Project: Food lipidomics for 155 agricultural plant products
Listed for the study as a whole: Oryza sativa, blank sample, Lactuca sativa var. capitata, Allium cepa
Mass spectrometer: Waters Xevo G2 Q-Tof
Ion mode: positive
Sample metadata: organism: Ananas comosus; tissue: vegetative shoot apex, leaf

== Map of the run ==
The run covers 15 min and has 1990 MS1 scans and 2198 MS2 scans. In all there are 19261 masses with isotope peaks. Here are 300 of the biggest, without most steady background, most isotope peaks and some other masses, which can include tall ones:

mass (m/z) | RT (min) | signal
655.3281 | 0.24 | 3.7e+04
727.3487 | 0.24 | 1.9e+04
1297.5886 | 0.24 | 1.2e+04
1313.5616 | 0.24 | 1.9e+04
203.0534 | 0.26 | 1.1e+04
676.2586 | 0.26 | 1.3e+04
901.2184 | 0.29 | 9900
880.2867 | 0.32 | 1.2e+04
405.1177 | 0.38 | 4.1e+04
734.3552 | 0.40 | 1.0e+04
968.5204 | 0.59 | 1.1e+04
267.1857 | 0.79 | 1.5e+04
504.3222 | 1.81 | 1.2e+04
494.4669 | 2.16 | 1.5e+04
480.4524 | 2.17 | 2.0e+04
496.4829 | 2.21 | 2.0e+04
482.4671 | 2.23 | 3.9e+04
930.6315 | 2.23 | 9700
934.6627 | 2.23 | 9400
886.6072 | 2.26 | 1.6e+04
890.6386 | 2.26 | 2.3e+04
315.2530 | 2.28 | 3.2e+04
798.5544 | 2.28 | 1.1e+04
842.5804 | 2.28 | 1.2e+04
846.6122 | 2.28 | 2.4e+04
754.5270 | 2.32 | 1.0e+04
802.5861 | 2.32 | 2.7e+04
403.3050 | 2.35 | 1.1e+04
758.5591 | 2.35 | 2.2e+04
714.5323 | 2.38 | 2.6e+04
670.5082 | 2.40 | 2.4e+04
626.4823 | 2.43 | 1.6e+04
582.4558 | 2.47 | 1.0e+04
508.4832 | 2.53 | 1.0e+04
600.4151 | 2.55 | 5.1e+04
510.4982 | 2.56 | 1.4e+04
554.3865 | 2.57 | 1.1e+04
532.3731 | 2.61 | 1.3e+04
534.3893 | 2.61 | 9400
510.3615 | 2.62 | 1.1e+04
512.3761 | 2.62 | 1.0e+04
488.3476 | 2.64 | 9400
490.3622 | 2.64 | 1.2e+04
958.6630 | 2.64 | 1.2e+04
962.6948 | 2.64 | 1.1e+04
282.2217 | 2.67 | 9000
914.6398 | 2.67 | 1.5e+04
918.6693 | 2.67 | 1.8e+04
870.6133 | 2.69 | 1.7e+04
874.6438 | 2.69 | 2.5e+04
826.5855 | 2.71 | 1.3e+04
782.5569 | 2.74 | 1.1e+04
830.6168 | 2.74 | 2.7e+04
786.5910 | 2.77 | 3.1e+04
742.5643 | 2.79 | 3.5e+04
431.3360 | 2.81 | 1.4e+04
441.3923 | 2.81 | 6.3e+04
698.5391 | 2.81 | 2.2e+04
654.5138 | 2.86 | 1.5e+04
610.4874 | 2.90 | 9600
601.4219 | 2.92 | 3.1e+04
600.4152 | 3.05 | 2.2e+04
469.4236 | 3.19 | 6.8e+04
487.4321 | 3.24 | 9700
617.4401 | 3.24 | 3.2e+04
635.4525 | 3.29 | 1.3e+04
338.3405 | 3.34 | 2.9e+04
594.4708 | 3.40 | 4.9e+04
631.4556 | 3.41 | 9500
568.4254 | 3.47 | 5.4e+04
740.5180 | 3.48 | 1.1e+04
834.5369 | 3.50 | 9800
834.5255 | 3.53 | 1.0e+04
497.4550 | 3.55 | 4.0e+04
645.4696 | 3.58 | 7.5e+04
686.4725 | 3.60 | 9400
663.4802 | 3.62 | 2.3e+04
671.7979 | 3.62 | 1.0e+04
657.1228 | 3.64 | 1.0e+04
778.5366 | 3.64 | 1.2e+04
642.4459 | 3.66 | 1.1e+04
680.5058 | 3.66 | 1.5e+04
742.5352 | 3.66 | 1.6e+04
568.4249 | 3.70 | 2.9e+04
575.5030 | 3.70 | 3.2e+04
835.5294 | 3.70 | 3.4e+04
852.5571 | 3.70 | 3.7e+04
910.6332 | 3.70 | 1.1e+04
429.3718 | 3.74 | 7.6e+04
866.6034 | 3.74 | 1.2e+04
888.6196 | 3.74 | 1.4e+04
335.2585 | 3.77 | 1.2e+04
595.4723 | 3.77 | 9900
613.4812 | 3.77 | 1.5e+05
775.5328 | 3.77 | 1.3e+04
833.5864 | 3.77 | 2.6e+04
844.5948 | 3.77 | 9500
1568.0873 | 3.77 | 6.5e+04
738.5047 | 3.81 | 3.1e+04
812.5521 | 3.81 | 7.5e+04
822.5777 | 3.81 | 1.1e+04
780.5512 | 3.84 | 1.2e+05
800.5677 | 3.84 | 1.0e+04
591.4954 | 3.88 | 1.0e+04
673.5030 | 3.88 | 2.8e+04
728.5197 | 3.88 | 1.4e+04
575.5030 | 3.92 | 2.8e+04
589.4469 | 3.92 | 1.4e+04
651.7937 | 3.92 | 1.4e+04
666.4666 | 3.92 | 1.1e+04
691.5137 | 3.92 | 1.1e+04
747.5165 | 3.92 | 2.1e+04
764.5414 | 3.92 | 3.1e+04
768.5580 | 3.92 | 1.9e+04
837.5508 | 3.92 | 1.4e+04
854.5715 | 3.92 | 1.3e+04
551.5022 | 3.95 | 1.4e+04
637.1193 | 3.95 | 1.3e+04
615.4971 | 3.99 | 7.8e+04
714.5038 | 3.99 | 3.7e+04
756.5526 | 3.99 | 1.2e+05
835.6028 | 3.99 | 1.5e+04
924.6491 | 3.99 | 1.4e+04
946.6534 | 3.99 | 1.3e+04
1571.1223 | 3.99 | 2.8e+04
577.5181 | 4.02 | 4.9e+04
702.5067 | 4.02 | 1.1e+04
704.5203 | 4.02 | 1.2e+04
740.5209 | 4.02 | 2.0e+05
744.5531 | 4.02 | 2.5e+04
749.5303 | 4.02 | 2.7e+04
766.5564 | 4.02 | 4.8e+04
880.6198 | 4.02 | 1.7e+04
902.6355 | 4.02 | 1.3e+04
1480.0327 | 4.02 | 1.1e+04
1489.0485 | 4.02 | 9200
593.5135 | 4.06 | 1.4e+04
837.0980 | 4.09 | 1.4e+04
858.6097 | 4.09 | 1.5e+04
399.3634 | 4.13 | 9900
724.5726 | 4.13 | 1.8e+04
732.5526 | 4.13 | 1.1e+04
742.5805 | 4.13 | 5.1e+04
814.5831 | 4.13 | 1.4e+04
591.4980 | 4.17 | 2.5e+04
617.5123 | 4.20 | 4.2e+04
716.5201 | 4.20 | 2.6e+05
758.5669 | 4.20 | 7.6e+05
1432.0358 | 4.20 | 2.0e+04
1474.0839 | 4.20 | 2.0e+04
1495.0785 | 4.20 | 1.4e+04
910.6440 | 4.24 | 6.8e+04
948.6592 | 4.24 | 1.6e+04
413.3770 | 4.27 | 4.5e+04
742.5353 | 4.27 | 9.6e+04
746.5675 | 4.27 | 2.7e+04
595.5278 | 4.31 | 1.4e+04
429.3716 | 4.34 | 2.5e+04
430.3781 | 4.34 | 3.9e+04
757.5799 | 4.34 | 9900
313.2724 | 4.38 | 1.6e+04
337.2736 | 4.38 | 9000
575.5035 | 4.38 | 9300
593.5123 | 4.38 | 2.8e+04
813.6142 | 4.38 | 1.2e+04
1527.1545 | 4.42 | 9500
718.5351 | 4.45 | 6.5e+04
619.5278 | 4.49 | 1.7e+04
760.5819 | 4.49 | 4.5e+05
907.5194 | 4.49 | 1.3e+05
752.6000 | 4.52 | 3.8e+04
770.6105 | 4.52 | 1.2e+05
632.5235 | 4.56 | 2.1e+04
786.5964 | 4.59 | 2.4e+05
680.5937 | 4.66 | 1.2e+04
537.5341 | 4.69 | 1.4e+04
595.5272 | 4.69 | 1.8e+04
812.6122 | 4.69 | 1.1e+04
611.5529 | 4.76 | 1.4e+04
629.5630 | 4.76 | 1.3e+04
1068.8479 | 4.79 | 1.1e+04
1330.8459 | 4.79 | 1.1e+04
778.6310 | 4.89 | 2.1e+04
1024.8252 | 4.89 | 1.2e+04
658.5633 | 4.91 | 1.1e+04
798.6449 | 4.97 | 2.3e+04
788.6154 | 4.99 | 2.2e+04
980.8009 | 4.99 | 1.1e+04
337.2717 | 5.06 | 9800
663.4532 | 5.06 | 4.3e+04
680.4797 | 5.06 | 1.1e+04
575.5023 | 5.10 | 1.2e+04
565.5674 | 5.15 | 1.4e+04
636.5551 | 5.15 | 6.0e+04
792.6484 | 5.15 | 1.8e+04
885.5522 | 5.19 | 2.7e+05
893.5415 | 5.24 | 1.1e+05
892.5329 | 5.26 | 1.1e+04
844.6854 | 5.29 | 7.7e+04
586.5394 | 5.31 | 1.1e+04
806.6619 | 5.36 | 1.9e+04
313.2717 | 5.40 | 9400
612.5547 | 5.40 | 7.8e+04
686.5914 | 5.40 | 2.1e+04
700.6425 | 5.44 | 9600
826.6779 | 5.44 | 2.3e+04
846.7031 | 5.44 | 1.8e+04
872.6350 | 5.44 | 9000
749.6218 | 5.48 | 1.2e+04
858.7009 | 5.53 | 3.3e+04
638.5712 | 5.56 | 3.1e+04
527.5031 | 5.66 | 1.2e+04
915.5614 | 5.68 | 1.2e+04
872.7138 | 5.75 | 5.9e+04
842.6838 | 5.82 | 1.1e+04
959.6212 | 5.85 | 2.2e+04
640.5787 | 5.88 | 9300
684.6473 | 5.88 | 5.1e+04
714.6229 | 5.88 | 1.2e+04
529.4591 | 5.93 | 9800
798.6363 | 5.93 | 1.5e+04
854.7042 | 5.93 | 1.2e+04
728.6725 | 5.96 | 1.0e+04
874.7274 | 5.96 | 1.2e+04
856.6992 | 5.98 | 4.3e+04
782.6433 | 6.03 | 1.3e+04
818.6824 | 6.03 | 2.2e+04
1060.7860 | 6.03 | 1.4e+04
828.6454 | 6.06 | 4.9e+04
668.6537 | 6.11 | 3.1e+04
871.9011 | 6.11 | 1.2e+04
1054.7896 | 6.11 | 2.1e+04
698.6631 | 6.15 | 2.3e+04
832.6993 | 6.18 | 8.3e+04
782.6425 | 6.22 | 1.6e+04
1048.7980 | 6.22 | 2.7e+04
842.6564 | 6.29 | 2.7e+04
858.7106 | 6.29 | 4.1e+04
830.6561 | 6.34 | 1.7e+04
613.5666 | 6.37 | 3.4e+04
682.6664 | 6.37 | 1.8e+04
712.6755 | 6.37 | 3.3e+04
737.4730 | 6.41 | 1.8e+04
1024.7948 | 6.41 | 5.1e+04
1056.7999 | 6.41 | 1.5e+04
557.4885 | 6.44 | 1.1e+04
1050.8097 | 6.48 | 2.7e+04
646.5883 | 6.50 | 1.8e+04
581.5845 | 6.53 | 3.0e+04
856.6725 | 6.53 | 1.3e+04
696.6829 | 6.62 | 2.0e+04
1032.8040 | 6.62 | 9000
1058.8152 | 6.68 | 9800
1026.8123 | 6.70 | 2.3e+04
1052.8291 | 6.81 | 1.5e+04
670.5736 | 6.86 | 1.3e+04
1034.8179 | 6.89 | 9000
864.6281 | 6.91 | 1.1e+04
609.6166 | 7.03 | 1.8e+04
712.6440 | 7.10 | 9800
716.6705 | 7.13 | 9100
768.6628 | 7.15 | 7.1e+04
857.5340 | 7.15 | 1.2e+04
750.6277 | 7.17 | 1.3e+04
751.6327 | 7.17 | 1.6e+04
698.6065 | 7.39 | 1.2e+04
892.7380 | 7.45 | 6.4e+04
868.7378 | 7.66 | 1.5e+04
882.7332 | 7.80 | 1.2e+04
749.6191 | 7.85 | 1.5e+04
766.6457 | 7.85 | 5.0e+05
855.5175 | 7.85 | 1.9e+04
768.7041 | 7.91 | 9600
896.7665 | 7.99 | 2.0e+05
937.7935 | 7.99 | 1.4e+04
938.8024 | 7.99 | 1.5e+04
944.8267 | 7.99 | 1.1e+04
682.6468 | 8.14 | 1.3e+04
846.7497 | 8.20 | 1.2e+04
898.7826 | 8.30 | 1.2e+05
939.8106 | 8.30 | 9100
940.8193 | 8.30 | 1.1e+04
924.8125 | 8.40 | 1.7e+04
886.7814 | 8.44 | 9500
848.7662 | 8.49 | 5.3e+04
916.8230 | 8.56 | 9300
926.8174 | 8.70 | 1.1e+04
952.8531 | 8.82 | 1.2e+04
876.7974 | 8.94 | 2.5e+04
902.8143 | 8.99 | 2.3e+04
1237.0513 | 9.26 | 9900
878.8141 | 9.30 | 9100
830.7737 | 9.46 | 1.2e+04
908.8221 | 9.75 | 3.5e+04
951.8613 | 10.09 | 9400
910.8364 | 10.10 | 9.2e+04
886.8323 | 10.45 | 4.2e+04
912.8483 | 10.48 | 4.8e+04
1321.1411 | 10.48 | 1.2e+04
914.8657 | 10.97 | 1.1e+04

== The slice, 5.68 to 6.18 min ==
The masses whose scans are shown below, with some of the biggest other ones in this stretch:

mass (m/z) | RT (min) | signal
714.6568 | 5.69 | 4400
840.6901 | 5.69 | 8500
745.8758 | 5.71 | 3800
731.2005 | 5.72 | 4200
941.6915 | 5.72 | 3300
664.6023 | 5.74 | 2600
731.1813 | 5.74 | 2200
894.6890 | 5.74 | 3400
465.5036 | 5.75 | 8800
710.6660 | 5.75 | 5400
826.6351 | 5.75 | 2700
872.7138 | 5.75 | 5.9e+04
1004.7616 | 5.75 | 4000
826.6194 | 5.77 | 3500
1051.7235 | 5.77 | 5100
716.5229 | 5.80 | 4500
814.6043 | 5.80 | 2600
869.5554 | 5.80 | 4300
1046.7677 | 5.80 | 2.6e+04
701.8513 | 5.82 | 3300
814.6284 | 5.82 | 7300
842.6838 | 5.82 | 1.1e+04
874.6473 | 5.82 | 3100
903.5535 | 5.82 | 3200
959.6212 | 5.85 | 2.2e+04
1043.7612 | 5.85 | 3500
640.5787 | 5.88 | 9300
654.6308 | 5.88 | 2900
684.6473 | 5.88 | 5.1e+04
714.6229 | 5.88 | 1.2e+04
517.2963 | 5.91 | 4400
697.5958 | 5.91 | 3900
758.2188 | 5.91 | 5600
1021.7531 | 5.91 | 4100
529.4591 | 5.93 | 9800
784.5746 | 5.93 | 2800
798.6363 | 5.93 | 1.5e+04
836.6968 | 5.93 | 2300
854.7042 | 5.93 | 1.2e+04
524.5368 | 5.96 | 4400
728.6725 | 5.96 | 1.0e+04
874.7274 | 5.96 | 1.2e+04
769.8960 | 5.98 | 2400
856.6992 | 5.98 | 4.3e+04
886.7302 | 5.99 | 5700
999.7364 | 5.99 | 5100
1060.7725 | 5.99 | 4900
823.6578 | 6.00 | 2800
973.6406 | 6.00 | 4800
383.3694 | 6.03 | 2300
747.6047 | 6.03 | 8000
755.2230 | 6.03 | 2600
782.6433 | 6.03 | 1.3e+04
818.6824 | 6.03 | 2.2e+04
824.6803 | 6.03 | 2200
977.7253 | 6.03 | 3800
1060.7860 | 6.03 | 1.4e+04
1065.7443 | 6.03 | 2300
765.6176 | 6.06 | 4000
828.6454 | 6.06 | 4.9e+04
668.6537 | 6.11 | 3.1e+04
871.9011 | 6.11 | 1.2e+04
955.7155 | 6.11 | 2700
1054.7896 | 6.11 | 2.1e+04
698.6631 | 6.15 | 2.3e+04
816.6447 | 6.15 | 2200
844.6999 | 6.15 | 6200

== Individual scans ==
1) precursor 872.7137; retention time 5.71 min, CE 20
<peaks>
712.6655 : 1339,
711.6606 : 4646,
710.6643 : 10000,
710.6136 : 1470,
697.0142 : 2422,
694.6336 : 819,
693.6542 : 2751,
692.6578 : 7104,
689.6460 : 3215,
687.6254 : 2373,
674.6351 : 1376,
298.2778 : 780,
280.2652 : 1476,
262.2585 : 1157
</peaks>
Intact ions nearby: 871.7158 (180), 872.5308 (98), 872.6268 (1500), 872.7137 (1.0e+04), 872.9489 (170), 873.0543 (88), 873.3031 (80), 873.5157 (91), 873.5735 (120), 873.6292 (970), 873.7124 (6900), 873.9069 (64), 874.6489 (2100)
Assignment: C50H98NO10+; most likely C50H97NO10 as [M+H]+. No structure assigned. Confidence 0.93. Likely class: Sphingolipids.
Assigned peaks:
- m/z 711.6606 C48H87O3+
- m/z 710.6643 C44H88NO5+
- m/z 694.6336 C43H84NO5+
- m/z 693.6542 C48H85O2+
- m/z 692.6578 C44H86NO4+
- m/z 689.6460 C45H85O4+
- m/z 674.6351 C48H82O+•
- m/z 280.2652 C18H34NO+

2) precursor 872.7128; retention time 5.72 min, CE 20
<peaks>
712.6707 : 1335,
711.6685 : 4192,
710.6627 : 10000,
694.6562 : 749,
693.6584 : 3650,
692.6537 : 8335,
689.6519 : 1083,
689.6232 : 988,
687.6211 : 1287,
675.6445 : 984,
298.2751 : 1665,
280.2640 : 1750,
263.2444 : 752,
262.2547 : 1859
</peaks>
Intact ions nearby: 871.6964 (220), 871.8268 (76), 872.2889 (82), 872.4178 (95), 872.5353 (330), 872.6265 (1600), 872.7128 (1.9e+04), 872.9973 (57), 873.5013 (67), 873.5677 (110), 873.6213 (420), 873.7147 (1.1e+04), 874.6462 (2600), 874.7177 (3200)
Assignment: C50H98NO10+; most likely C50H97NO10 as [M+H]+. No structure assigned. Confidence 0.96. Likely class: Sphingolipids.
Assigned peaks:
- m/z 710.6627 C44H88NO5+
- m/z 692.6537 C44H86NO4+
- m/z 689.6519 C48H83NO+•
- m/z 675.6445 C48H83O+
- m/z 298.2751 C18H36NO2+
- m/z 280.2640 C18H34NO+
- m/z 262.2547 C18H32N+

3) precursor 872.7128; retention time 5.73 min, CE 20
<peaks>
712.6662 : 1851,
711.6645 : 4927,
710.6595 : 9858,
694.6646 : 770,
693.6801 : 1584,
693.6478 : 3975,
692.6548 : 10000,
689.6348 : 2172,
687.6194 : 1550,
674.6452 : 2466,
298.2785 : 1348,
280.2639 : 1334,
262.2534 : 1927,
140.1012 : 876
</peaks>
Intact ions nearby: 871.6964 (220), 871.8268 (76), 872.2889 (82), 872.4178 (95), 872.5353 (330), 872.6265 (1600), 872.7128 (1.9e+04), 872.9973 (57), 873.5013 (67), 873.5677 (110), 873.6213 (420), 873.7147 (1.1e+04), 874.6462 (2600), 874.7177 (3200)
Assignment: C50H98NO10+; most likely C50H97NO10 as [M+H]+. No structure assigned. Confidence 0.96. Likely class: Sphingolipids.
Assigned peaks:
- m/z 710.6595 C48H86O3+•
- m/z 692.6548 C44H86NO4+
- m/z 689.6348 C44H83NO4+•
- m/z 674.6452 C44H84NO3+
- m/z 280.2639 C18H34NO+
- m/z 262.2534 C18H32N+

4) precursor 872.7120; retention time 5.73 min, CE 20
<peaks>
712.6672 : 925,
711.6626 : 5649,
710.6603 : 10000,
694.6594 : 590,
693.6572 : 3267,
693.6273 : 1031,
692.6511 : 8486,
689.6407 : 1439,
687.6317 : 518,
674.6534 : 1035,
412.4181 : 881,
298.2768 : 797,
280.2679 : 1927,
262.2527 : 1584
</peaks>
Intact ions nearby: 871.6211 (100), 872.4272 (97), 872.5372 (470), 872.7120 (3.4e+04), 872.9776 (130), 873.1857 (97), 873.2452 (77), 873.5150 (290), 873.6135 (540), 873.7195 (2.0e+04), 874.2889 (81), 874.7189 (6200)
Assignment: C50H98NO10+; most likely C50H97NO10 as [M+H]+. No structure assigned. Confidence 0.96. Likely class: Sphingolipids.
Assigned peaks:
- m/z 711.6626 C48H87O3+
- m/z 710.6603 C48H86O3+•
- m/z 692.6511 C44H86NO4+
- m/z 689.6407 C45H85O4+
- m/z 262.2527 C18H32N+

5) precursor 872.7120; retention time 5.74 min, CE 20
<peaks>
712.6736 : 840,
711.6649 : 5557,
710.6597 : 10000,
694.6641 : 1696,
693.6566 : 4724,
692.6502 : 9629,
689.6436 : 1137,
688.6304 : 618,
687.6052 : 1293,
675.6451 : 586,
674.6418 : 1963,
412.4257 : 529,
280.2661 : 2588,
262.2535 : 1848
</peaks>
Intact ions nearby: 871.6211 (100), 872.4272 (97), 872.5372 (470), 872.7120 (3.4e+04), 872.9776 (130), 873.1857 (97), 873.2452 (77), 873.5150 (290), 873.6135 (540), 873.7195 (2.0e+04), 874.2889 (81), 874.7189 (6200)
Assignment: C50H98NO10+; most likely C50H97NO10 as [M+H]+. No structure assigned. Confidence 0.96. Likely class: Sphingolipids.
Assigned peaks:
- m/z 711.6649 C48H87O3+
- m/z 710.6597 C48H86O3+•
- m/z 694.6641 C48H86O2+•
- m/z 692.6502 C44H86NO4+
- m/z 689.6436 C45H85O4+
- m/z 674.6418 C44H84NO3+
- m/z 262.2535 C18H32N+

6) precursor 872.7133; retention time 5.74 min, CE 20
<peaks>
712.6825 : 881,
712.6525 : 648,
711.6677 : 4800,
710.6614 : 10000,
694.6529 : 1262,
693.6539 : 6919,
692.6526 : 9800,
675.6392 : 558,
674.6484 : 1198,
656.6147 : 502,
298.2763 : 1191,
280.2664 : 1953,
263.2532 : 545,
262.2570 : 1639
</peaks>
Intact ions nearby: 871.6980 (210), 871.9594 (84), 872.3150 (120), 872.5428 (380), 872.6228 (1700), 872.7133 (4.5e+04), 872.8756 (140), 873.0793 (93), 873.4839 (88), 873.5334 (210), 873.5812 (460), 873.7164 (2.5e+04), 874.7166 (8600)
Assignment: C50H98NO10+; most likely C50H97NO10 as [M+H]+. No structure assigned. Confidence 0.97. Likely class: Sphingolipids.
Assigned peaks:
- m/z 712.6825 C44H90NO5+
- m/z 710.6614 C44H88NO5+
- m/z 694.6529 C47H84NO2+
- m/z 693.6539 C48H85O2+
- m/z 692.6526 C44H86NO4+
- m/z 675.6392 C48H83O+
- m/z 674.6484 C44H84NO3+
- m/z 656.6147 C40H82NO5+

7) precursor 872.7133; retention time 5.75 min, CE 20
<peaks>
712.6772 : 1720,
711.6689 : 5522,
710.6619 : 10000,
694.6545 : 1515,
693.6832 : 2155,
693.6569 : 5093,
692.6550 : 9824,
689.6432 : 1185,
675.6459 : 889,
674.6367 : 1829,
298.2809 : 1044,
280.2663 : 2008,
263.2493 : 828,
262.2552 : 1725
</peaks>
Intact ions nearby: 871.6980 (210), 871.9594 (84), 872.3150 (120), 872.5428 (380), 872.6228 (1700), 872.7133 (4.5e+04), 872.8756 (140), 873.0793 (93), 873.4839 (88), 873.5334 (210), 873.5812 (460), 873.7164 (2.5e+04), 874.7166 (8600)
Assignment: C50H98NO10+; most likely C50H97NO10 as [M+H]+. No structure assigned. Confidence 0.96. Likely class: Sphingolipids.
Assigned peaks:
- m/z 712.6772 C44H90NO5+
- m/z 711.6689 C48H87O3+
- m/z 710.6619 C44H88NO5+
- m/z 694.6545 C47H84NO2+
- m/z 693.6832 C48H87NO+•
- m/z 693.6569 C48H85O2+
- m/z 692.6550 C44H86NO4+
- m/z 689.6432 C45H85O4+
- m/z 675.6459 C48H83O+
- m/z 674.6367 C48H82O+•

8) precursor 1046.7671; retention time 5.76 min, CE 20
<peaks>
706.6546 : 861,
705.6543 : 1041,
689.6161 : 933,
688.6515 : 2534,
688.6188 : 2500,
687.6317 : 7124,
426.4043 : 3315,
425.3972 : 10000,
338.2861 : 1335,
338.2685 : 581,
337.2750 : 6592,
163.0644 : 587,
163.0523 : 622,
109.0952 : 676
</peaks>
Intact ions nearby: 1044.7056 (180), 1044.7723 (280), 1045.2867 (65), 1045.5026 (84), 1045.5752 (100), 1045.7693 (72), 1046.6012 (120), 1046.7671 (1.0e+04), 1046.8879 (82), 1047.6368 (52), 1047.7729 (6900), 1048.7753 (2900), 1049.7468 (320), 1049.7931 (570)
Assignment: Level 3: DGDG 18:2_24:0 | C57H104O15 | [M+NH4]+. Double-bond positions are not determined.
Assigned peaks:
- m/z 687.6317 C45H83O4+
- m/z 425.3972 C27H53O3+
- m/z 338.2861 C24H36N+
- m/z 338.2685 C20H36NO3+
- m/z 337.2750 C21H37O3+

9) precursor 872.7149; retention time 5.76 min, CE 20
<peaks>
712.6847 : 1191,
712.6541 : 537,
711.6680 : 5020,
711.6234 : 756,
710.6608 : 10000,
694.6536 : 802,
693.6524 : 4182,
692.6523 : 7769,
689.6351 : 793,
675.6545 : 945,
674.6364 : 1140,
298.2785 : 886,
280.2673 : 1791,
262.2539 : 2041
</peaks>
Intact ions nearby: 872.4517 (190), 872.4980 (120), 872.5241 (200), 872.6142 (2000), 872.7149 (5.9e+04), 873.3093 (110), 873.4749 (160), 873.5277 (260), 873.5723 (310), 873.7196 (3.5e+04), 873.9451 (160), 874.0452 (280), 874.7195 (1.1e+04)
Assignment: C50H98NO10+; most likely C50H97NO10 as [M+H]+. No structure assigned. Confidence 0.96. Likely class: Sphingolipids.
Assigned peaks:
- m/z 712.6847 C44H90NO5+
- m/z 711.6680 C48H87O3+
- m/z 710.6608 C44H88NO5+
- m/z 693.6524 C48H85O2+
- m/z 692.6523 C44H86NO4+
- m/z 674.6364 C48H82O+•
- m/z 262.2539 C18H32N+

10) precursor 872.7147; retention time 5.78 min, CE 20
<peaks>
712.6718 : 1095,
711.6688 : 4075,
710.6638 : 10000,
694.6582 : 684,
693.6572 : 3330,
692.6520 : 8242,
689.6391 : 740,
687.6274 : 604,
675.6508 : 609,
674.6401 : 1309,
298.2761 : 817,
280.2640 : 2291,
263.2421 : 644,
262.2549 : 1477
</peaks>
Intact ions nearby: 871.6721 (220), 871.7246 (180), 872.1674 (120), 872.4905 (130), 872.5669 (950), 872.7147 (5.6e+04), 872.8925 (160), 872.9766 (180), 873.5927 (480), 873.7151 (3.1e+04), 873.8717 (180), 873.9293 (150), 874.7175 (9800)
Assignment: C50H98NO10+; most likely C50H97NO10 as [M+H]+. No structure assigned. Confidence 0.98. Likely class: Sphingolipids.
Assigned peaks:
- m/z 710.6638 C44H88NO5+
- m/z 692.6520 C44H86NO4+
- m/z 674.6401 C44H84NO3+
- m/z 298.2761 C18H36NO2+
- m/z 280.2640 C18H34NO+

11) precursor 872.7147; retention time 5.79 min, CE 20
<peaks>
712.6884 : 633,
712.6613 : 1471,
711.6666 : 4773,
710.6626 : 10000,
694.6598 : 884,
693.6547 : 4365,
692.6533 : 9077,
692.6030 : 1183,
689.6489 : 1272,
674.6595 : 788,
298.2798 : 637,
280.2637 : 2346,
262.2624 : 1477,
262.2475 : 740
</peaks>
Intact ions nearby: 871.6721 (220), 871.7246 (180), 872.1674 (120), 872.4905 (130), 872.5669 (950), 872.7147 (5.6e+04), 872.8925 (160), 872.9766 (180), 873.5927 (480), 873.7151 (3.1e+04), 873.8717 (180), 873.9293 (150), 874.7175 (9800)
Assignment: C50H98NO10+; most likely C50H97NO10 as [M+H]+. No structure assigned. Confidence 0.95. Likely class: Sphingolipids.
Assigned peaks:
- m/z 712.6613 C47H86NO3+
- m/z 710.6626 C44H88NO5+
- m/z 692.6533 C44H86NO4+
- m/z 692.6030 C39H82NO8+
- m/z 674.6595 C48H84N+
- m/z 280.2637 C18H34NO+

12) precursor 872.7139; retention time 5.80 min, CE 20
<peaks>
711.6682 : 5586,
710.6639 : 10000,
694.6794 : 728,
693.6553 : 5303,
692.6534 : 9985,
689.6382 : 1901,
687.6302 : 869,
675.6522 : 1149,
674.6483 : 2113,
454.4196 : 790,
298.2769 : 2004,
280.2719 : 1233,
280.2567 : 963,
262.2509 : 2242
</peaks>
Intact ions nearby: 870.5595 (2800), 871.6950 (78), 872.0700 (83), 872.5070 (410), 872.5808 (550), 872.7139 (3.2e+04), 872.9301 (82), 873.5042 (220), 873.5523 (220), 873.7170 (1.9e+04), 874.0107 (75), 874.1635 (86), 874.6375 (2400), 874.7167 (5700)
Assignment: C50H98NO10+; most likely C50H97NO10 as [M+H]+. No structure assigned. Confidence 0.95. Likely class: Sphingolipids.
Assigned peaks:
- m/z 711.6682 C48H87O3+
- m/z 710.6639 C44H88NO5+
- m/z 693.6553 C48H85O2+
- m/z 692.6534 C44H86NO4+
- m/z 674.6483 C44H84NO3+

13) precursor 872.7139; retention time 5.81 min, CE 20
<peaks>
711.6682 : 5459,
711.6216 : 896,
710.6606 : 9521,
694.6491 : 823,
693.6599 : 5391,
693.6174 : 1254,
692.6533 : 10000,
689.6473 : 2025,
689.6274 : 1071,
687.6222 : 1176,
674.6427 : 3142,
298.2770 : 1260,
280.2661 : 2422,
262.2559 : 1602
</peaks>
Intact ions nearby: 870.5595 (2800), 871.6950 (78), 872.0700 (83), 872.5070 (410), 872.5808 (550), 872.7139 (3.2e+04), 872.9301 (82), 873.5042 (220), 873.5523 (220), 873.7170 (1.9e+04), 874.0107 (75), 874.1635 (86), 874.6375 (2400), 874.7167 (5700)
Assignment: C50H98NO10+; most likely C50H97NO10 as [M+H]+. No structure assigned. Confidence 0.94. Likely class: Sphingolipids.
Assigned peaks:
- m/z 711.6682 C48H87O3+
- m/z 710.6606 C48H86O3+•
- m/z 694.6491 C47H84NO2+
- m/z 693.6174 C47H81O3+
- m/z 692.6533 C44H86NO4+
- m/z 689.6274 C41H85O7+
- m/z 674.6427 C44H84NO3+

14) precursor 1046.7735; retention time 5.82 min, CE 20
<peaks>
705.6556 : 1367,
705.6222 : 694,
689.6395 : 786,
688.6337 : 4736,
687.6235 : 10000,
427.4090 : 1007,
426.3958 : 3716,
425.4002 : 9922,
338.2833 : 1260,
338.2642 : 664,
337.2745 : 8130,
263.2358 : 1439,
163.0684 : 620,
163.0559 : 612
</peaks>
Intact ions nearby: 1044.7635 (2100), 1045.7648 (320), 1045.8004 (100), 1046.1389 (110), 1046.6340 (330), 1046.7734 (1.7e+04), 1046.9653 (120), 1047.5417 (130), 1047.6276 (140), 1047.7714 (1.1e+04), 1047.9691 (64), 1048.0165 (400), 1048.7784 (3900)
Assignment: The ion is best explained as C57H108NO15+.
Assigned peaks:
- m/z 705.6222 C41H85O8+
- m/z 688.6337 C45H84O4+•
- m/z 426.3958 C26H52NO3+
- m/z 425.4002 C27H53O3+
- m/z 338.2833 C24H36N+
- m/z 337.2745 C21H37O3+
- m/z 263.2358 C18H31O+

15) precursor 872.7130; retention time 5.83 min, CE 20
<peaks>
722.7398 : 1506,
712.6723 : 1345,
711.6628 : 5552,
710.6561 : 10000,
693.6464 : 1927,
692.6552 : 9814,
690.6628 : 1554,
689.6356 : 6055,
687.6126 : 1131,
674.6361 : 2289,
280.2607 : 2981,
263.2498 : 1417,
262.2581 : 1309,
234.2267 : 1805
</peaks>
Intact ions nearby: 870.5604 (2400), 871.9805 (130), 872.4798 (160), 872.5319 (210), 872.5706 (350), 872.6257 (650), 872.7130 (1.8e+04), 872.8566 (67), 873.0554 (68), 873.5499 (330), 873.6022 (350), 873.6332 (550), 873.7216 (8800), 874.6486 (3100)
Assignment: C50H98NO10+; most likely C50H97NO10 as [M+H]+. No structure assigned. Confidence 0.93. Likely class: Sphingolipids.
Assigned peaks:
- m/z 722.7398 C47H96NO3+
- m/z 712.6723 C48H88O3+•
- m/z 711.6628 C48H87O3+
- m/z 710.6561 C48H86O3+•
- m/z 693.6464 C47H83NO2+•
- m/z 692.6552 C44H86NO4+
- m/z 690.6628 C49H86O+•
- m/z 689.6356 C44H83NO4+•
- m/z 687.6126 C41H83O7+
- m/z 674.6361 C48H82O+•

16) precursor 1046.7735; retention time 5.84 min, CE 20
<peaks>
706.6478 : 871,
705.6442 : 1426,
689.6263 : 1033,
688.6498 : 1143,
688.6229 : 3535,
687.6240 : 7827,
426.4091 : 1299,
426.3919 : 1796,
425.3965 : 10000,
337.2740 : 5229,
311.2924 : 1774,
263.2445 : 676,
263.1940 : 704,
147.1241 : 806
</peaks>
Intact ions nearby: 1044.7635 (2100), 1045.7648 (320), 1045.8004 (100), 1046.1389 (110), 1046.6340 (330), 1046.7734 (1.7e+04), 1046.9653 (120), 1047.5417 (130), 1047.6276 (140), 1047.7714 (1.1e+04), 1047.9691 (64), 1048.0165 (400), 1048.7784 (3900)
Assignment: Level 4: C57H108NO15+.
Assigned peaks:
- m/z 705.6442 C45H85O5+
- m/z 688.6498 C41H86NO6+
- m/z 688.6229 C44H82NO4+
- m/z 687.6240 C45H83O4+
- m/z 426.4091 C30H52N+
- m/z 426.3919 C26H52NO3+
- m/z 425.3965 C27H53O3+
- m/z 337.2740 C21H37O3+
- m/z 311.2924 C20H39O2+

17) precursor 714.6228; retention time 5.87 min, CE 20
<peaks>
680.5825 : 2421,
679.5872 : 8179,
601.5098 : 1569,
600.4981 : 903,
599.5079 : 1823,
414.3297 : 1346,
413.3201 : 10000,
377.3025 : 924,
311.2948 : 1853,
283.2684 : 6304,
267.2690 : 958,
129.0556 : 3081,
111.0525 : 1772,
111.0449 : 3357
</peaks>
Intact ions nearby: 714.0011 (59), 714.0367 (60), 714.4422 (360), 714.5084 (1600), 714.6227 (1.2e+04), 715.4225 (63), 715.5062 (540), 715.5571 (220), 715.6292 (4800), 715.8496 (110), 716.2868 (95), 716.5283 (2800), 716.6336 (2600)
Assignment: Best ion formula, uncertain: C42H84NO7+.

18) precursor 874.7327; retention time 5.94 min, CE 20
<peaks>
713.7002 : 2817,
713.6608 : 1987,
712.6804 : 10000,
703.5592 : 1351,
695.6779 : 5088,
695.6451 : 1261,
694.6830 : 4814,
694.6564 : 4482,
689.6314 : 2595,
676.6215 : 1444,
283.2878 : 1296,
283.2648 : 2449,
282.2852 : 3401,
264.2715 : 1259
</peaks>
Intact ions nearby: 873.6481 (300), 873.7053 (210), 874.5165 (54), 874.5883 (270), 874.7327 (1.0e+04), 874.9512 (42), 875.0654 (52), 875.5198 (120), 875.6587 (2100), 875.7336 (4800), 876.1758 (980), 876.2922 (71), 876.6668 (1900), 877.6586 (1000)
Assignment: Best ion formula, uncertain: C50H100NO10+. Confidence 0.65.
Assigned peaks:
- m/z 713.7002 C45H93O5+
- m/z 713.6608 C44H89O6+
- m/z 712.6804 C44H90NO5+
- m/z 689.6314 C41H85O7+
- m/z 283.2648 C18H35O2+

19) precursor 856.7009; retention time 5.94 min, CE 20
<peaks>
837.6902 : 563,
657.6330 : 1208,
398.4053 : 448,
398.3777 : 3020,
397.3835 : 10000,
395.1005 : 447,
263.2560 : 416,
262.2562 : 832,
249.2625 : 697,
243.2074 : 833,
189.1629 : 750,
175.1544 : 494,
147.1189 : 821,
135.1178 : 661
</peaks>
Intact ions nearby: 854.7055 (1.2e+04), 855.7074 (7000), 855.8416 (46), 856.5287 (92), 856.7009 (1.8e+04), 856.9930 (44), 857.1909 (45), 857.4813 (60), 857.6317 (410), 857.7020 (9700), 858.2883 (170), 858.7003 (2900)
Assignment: Ion formula C53H94NO7+; adduct and structure open. Confidence 0.97. Likely class: Steroids and steroid derivatives.
Assigned peaks:
- m/z 657.6330 C48H81+
- m/z 398.3777 C28H48N+
- m/z 397.3835 C29H49+
- m/z 189.1629 C14H21+
- m/z 135.1178 C10H15+

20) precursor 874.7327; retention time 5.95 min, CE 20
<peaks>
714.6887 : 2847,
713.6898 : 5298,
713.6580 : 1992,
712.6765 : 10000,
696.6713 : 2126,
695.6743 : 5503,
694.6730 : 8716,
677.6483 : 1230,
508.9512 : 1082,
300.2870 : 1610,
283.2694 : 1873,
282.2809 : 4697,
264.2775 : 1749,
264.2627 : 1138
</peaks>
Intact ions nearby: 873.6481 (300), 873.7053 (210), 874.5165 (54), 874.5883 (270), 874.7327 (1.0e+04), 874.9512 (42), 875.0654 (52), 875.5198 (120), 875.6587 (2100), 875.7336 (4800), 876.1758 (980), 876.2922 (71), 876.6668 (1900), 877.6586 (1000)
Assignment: C50H100NO10+; most likely C50H99NO10 as [M+H]+. No structure assigned. Confidence 0.96.
Assigned peaks:
- m/z 714.6887 C48H90O3+•
- m/z 712.6765 C44H90NO5+
- m/z 695.6743 C48H87O2+
- m/z 694.6730 C44H88NO4+
- m/z 282.2809 C18H36NO+

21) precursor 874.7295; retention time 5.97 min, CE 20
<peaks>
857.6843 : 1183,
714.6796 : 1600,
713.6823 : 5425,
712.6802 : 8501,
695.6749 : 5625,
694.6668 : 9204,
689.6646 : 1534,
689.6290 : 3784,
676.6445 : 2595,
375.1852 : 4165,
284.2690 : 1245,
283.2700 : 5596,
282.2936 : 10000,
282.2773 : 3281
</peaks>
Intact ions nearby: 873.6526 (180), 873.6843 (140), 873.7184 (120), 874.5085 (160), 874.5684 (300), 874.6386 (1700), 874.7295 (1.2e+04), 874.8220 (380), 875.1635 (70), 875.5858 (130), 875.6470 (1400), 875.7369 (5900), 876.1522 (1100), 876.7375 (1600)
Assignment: C50H100NO10+; most likely C50H99NO10 as [M+H]+. No structure assigned. Confidence 0.96.
Assigned peaks:
- m/z 714.6796 C47H88NO3+
- m/z 713.6823 C48H89O3+
- m/z 712.6802 C44H90NO5+
- m/z 695.6749 C48H87O2+
- m/z 694.6668 C44H88NO4+
- m/z 689.6290 C41H85O7+
- m/z 282.2773 C18H36NO+

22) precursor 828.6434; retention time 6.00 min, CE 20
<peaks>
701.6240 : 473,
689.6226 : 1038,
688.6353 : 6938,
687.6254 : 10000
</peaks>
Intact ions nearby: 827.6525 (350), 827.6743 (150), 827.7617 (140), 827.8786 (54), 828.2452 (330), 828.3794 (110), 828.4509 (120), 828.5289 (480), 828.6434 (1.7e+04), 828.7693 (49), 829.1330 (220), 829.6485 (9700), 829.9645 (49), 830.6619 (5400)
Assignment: Fragments are those of a phosphatidylethanolamine. Mass fits PE 42:2, C47H90NO8P, as [M+H]+.
Assigned peaks:
- m/z 689.6226 C41H86O5P+
- m/z 688.6353 C41H87NO4P+
- m/z 687.6254 C45H83O4+

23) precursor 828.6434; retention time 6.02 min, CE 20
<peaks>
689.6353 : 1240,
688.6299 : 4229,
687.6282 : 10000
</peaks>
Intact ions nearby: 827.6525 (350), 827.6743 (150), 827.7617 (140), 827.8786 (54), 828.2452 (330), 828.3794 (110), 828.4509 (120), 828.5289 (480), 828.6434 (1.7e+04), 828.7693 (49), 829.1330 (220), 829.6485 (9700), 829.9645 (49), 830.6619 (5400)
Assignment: PE 42:2, C47H90NO8P, [M+H]+; phosphatidylethanolamine by its class-specific fragments.
Assigned peaks:
- m/z 687.6282 C45H83O4+

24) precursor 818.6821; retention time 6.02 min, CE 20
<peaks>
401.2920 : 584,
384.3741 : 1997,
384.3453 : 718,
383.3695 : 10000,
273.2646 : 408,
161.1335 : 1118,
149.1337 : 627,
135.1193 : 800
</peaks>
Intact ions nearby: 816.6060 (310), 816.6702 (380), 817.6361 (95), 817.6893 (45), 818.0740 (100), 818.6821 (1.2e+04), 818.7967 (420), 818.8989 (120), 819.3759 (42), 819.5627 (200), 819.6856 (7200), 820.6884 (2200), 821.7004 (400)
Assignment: Level 3: C50H88O7 | [M+NH4]+ | Glucopyranoside, (3beta,24R)-ergost-5-en-3-yl, 6-hexadecanoate or isomer | CCCCCCCCCCCCCCCC(=O)OCC1OC(OC2CCC3(C)C(=CCC4C3CCC3(C)C(C(C)CCC(C)C(C)C)CCC43)C2)C(O)C(O)C1O Branching and double-bond position are not determined by this spectrum. Belongs to Lipids and lipid-like molecules / Steroids and steroid derivatives.
Assigned peaks:
- m/z 383.3695 C28H47+
- m/z 161.1335 C12H17+

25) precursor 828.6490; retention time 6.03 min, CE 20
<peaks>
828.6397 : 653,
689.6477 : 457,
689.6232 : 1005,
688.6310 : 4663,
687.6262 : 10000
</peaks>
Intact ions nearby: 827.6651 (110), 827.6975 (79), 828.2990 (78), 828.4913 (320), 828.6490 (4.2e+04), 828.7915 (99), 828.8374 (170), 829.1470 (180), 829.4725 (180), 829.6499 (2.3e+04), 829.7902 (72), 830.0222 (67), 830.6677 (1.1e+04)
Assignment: Level 3: PE 42:2 | C47H90NO8P | [M+H]+. Sum composition; the individual chains are not resolved.
Assigned peaks:
- m/z 828.6397 C47H91NO8P+ precursor
- m/z 689.6477 C45H85O4+
- m/z 689.6232 C41H86O5P+
- m/z 687.6262 C45H83O4+

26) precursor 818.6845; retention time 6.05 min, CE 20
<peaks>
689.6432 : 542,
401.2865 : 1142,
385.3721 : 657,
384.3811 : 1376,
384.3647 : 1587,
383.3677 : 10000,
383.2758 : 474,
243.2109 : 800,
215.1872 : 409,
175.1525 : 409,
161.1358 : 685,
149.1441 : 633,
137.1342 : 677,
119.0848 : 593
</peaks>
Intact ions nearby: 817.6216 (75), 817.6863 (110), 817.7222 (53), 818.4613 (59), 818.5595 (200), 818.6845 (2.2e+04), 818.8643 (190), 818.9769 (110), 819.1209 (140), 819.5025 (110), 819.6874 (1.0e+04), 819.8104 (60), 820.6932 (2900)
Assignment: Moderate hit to Glucopyranoside, (3beta,24R)-ergost-5-en-3-yl, 6-hexadecanoate, CCCCCCCCCCCCCCCC(=O)OCC1OC(OC2CCC3(C)C(=CCC4C3CCC3(C)C(C(C)CCC(C)C(C)C)CCC43)C2)C(O)C(O)C1O; C50H88O7 as [M+NH4]+. The formula is firmer than the structure. Branching and double-bond position are not determined by this spectrum. Compound class: Steroids and steroid derivatives.
Assigned peaks:
- m/z 401.2865 C29H37O+
- m/z 384.3647 C27H46N+
- m/z 383.3677 C28H47+
- m/z 383.2758 C29H35+
- m/z 243.2109 C18H27+

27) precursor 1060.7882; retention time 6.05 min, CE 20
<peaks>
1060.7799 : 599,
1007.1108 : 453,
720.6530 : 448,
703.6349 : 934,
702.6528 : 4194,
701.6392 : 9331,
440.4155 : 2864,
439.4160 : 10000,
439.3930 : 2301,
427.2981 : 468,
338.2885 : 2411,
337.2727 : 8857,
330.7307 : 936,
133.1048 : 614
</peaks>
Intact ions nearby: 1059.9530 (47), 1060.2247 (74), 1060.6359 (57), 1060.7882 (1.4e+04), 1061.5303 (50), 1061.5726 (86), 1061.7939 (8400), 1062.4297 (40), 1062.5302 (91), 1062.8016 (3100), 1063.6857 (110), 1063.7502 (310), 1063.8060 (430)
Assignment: [M+NH4]+ of DGDG 18:2_25:0, C58H106O15 (rule-based lipid annotation).
Assigned peaks:
- m/z 1060.7799 C58H110NO15+ precursor
- m/z 720.6530 C45H86NO5+
- m/z 702.6528 C46H86O4+•
- m/z 439.4160 C28H55O3+
- m/z 439.3930 C31H51O+
- m/z 427.2981 C31H39O+
- m/z 337.2727 C21H37O3+

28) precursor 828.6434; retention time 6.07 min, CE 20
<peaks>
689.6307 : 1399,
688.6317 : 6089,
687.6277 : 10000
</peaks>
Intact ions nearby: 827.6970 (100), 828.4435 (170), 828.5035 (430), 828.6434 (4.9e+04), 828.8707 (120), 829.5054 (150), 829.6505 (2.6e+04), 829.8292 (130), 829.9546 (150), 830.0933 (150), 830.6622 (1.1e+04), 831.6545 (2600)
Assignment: Level 3: PE 42:2 | C47H90NO8P | [M+H]+.
Assigned peaks:
- m/z 687.6277 C45H83O4+

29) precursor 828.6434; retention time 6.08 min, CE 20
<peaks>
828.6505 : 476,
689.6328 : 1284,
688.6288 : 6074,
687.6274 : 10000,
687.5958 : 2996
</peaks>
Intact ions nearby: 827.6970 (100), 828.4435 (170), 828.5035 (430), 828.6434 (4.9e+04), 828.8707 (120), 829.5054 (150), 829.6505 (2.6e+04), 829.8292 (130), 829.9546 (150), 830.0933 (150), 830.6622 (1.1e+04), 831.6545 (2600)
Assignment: Fragments are those of a phosphatidylethanolamine. Mass fits PE 42:2, C47H90NO8P, as [M+H]+.
Assigned peaks:
- m/z 828.6505 C47H91NO8P+ precursor
- m/z 687.6274 C45H83O4+
- m/z 687.5958 C44H79O5+

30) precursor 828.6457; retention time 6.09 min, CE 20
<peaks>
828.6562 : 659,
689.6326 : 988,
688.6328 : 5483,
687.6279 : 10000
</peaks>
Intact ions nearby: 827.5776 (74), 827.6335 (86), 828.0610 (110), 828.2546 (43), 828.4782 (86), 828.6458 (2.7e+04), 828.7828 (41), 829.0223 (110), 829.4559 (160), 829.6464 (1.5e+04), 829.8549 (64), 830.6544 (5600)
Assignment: Level 3: PE 42:2 | C47H90NO8P | [M+H]+.
Assigned peaks:
- m/z 828.6562 C47H91NO8P+ precursor
- m/z 688.6328 C41H87NO4P+
- m/z 687.6279 C45H83O4+

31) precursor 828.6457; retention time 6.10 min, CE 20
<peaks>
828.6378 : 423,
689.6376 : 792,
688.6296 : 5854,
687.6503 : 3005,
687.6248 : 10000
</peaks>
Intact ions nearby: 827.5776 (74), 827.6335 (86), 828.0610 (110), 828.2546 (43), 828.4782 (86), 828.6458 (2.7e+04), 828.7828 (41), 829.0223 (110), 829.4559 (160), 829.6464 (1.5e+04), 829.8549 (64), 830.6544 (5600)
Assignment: [M+H]+ of PE 42:2, C47H90NO8P (rule-based lipid annotation).
Assigned peaks:
- m/z 687.6248 C45H83O4+

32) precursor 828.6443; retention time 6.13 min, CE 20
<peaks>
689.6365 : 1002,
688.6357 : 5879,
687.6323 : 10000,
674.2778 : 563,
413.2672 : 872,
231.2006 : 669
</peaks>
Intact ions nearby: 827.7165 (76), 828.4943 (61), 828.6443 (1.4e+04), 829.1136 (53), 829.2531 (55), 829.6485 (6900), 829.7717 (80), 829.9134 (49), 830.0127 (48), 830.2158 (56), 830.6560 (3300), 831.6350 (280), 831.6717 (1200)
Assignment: [M+H]+ of PE 42:2, C47H90NO8P (rule-based lipid annotation).
Assigned peaks:
- m/z 688.6357 C41H87NO4P+
- m/z 687.6323 C45H83O4+

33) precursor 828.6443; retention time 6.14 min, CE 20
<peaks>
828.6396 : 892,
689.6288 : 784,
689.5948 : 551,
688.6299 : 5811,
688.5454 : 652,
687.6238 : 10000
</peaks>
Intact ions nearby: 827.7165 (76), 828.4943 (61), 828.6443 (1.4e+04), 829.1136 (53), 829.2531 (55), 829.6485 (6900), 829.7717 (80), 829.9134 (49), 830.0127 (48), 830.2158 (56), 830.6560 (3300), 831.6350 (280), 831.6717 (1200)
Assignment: PE 42:2, C47H90NO8P, [M+H]+; phosphatidylethanolamine by its class-specific fragments. Sum composition; the individual chains are not resolved.

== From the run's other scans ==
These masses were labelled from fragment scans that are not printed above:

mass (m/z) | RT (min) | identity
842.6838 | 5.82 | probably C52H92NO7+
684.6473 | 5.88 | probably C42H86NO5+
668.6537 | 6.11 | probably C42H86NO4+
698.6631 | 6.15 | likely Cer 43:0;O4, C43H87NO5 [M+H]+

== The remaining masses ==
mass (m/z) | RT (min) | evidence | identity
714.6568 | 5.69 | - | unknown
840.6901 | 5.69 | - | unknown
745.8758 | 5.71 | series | probably a PEG-type polymer or detergent, in a series 44.026 Da apart in neutral mass
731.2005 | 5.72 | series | probably a PEG-type polymer or detergent, in a series 44.026 Da apart in neutral mass
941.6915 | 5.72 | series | probably a PEG-type polymer or detergent, in a series 44.026 Da apart in neutral mass
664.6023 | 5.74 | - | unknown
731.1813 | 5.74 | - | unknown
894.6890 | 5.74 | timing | probably [M+Na]+ of the molecule that gives 872.7138 (C50H97NO10)
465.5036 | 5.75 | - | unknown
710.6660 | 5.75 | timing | probably an in-source fragment of the molecule that gives 872.7138 (C50H97NO10)
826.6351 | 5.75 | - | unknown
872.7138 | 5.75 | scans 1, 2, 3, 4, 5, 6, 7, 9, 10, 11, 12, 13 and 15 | probably C50H97NO10 [M+H]+
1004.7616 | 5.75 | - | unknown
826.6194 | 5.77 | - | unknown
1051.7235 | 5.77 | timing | probably [M+Na]+ of the molecule that gives 1046.7677 (DGDG 18:2_24:0)
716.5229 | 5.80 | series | probably a PEG-type polymer or detergent, in a series 44.026 Da apart in neutral mass
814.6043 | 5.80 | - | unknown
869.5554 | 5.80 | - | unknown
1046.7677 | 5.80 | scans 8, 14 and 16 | DGDG 18:2_24:0, C57H104O15 [M+NH4]+
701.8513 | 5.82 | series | probably a PEG-type polymer or detergent, in a series 44.026 Da apart in neutral mass
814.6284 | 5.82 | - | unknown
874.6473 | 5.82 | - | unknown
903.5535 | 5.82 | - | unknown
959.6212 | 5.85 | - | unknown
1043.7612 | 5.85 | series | probably a PEG-type polymer or detergent, in a series 44.026 Da apart in neutral mass
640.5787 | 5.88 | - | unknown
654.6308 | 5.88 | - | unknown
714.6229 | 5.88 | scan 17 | tentatively C42H84NO7+
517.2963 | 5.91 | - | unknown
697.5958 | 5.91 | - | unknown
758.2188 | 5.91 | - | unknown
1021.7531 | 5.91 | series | probably a PEG-type polymer or detergent, in a series 44.026 Da apart in neutral mass
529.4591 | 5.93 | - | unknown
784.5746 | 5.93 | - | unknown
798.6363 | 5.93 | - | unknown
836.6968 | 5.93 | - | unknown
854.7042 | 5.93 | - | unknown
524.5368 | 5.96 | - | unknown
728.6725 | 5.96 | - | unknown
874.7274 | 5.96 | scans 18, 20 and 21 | probably C50H99NO10 [M+H]+
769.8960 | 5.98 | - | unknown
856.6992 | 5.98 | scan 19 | C53H94NO7+
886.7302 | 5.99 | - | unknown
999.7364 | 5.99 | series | probably a PEG-type polymer or detergent, in a series 44.026 Da apart in neutral mass
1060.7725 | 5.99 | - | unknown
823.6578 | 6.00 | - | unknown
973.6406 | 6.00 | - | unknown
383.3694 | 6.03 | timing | probably an in-source fragment of the molecule that gives 818.6824 (C50H88O7)
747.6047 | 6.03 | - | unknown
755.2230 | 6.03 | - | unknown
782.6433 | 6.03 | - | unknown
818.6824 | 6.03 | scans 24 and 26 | tentatively Glucopyranoside, (3beta,24R)-ergost-5-en-3-yl, 6-hexadecanoate or an isomer, C50H88O7 [M+NH4]+
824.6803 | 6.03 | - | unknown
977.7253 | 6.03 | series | probably a PEG-type polymer or detergent, in a series 44.026 Da apart in neutral mass
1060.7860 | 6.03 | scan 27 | DGDG 18:2_25:0, C58H106O15 [M+NH4]+
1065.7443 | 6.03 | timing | probably [M+Na]+ of the molecule that gives 1060.7860 (DGDG 18:2_25:0)
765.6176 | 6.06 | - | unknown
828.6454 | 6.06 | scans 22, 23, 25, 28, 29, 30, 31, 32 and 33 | PE 42:2, C47H90NO8P [M+H]+
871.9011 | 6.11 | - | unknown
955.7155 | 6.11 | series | probably a PEG-type polymer or detergent, in a series 44.026 Da apart in neutral mass
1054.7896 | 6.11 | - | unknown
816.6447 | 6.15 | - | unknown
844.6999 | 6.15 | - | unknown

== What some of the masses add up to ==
- At 5.75 min, 3 masses probably come from one molecule, C50H97NO10: 872.7138 [M+H]+, 894.6890 [M+Na]+ and 710.6660 fragment.
- At 5.80 min, 2 masses probably come from one molecule, DGDG 18:2_24:0 (C57H104O15): 1046.7677 [M+NH4]+ and 1051.7235 [M+Na]+.
- At 6.03 min, 2 masses probably come from one molecule, DGDG 18:2_25:0 (C58H106O15): 1060.7860 [M+NH4]+ and 1065.7443 [M+Na]+.
- At 6.03 min, 2 masses probably come from one molecule, tentatively Glucopyranoside, (3beta,24R)-ergost-5-en-3-yl, 6-hexadecanoate or an isomer (C50H88O7): 818.6824 [M+NH4]+ and 383.3694 fragment.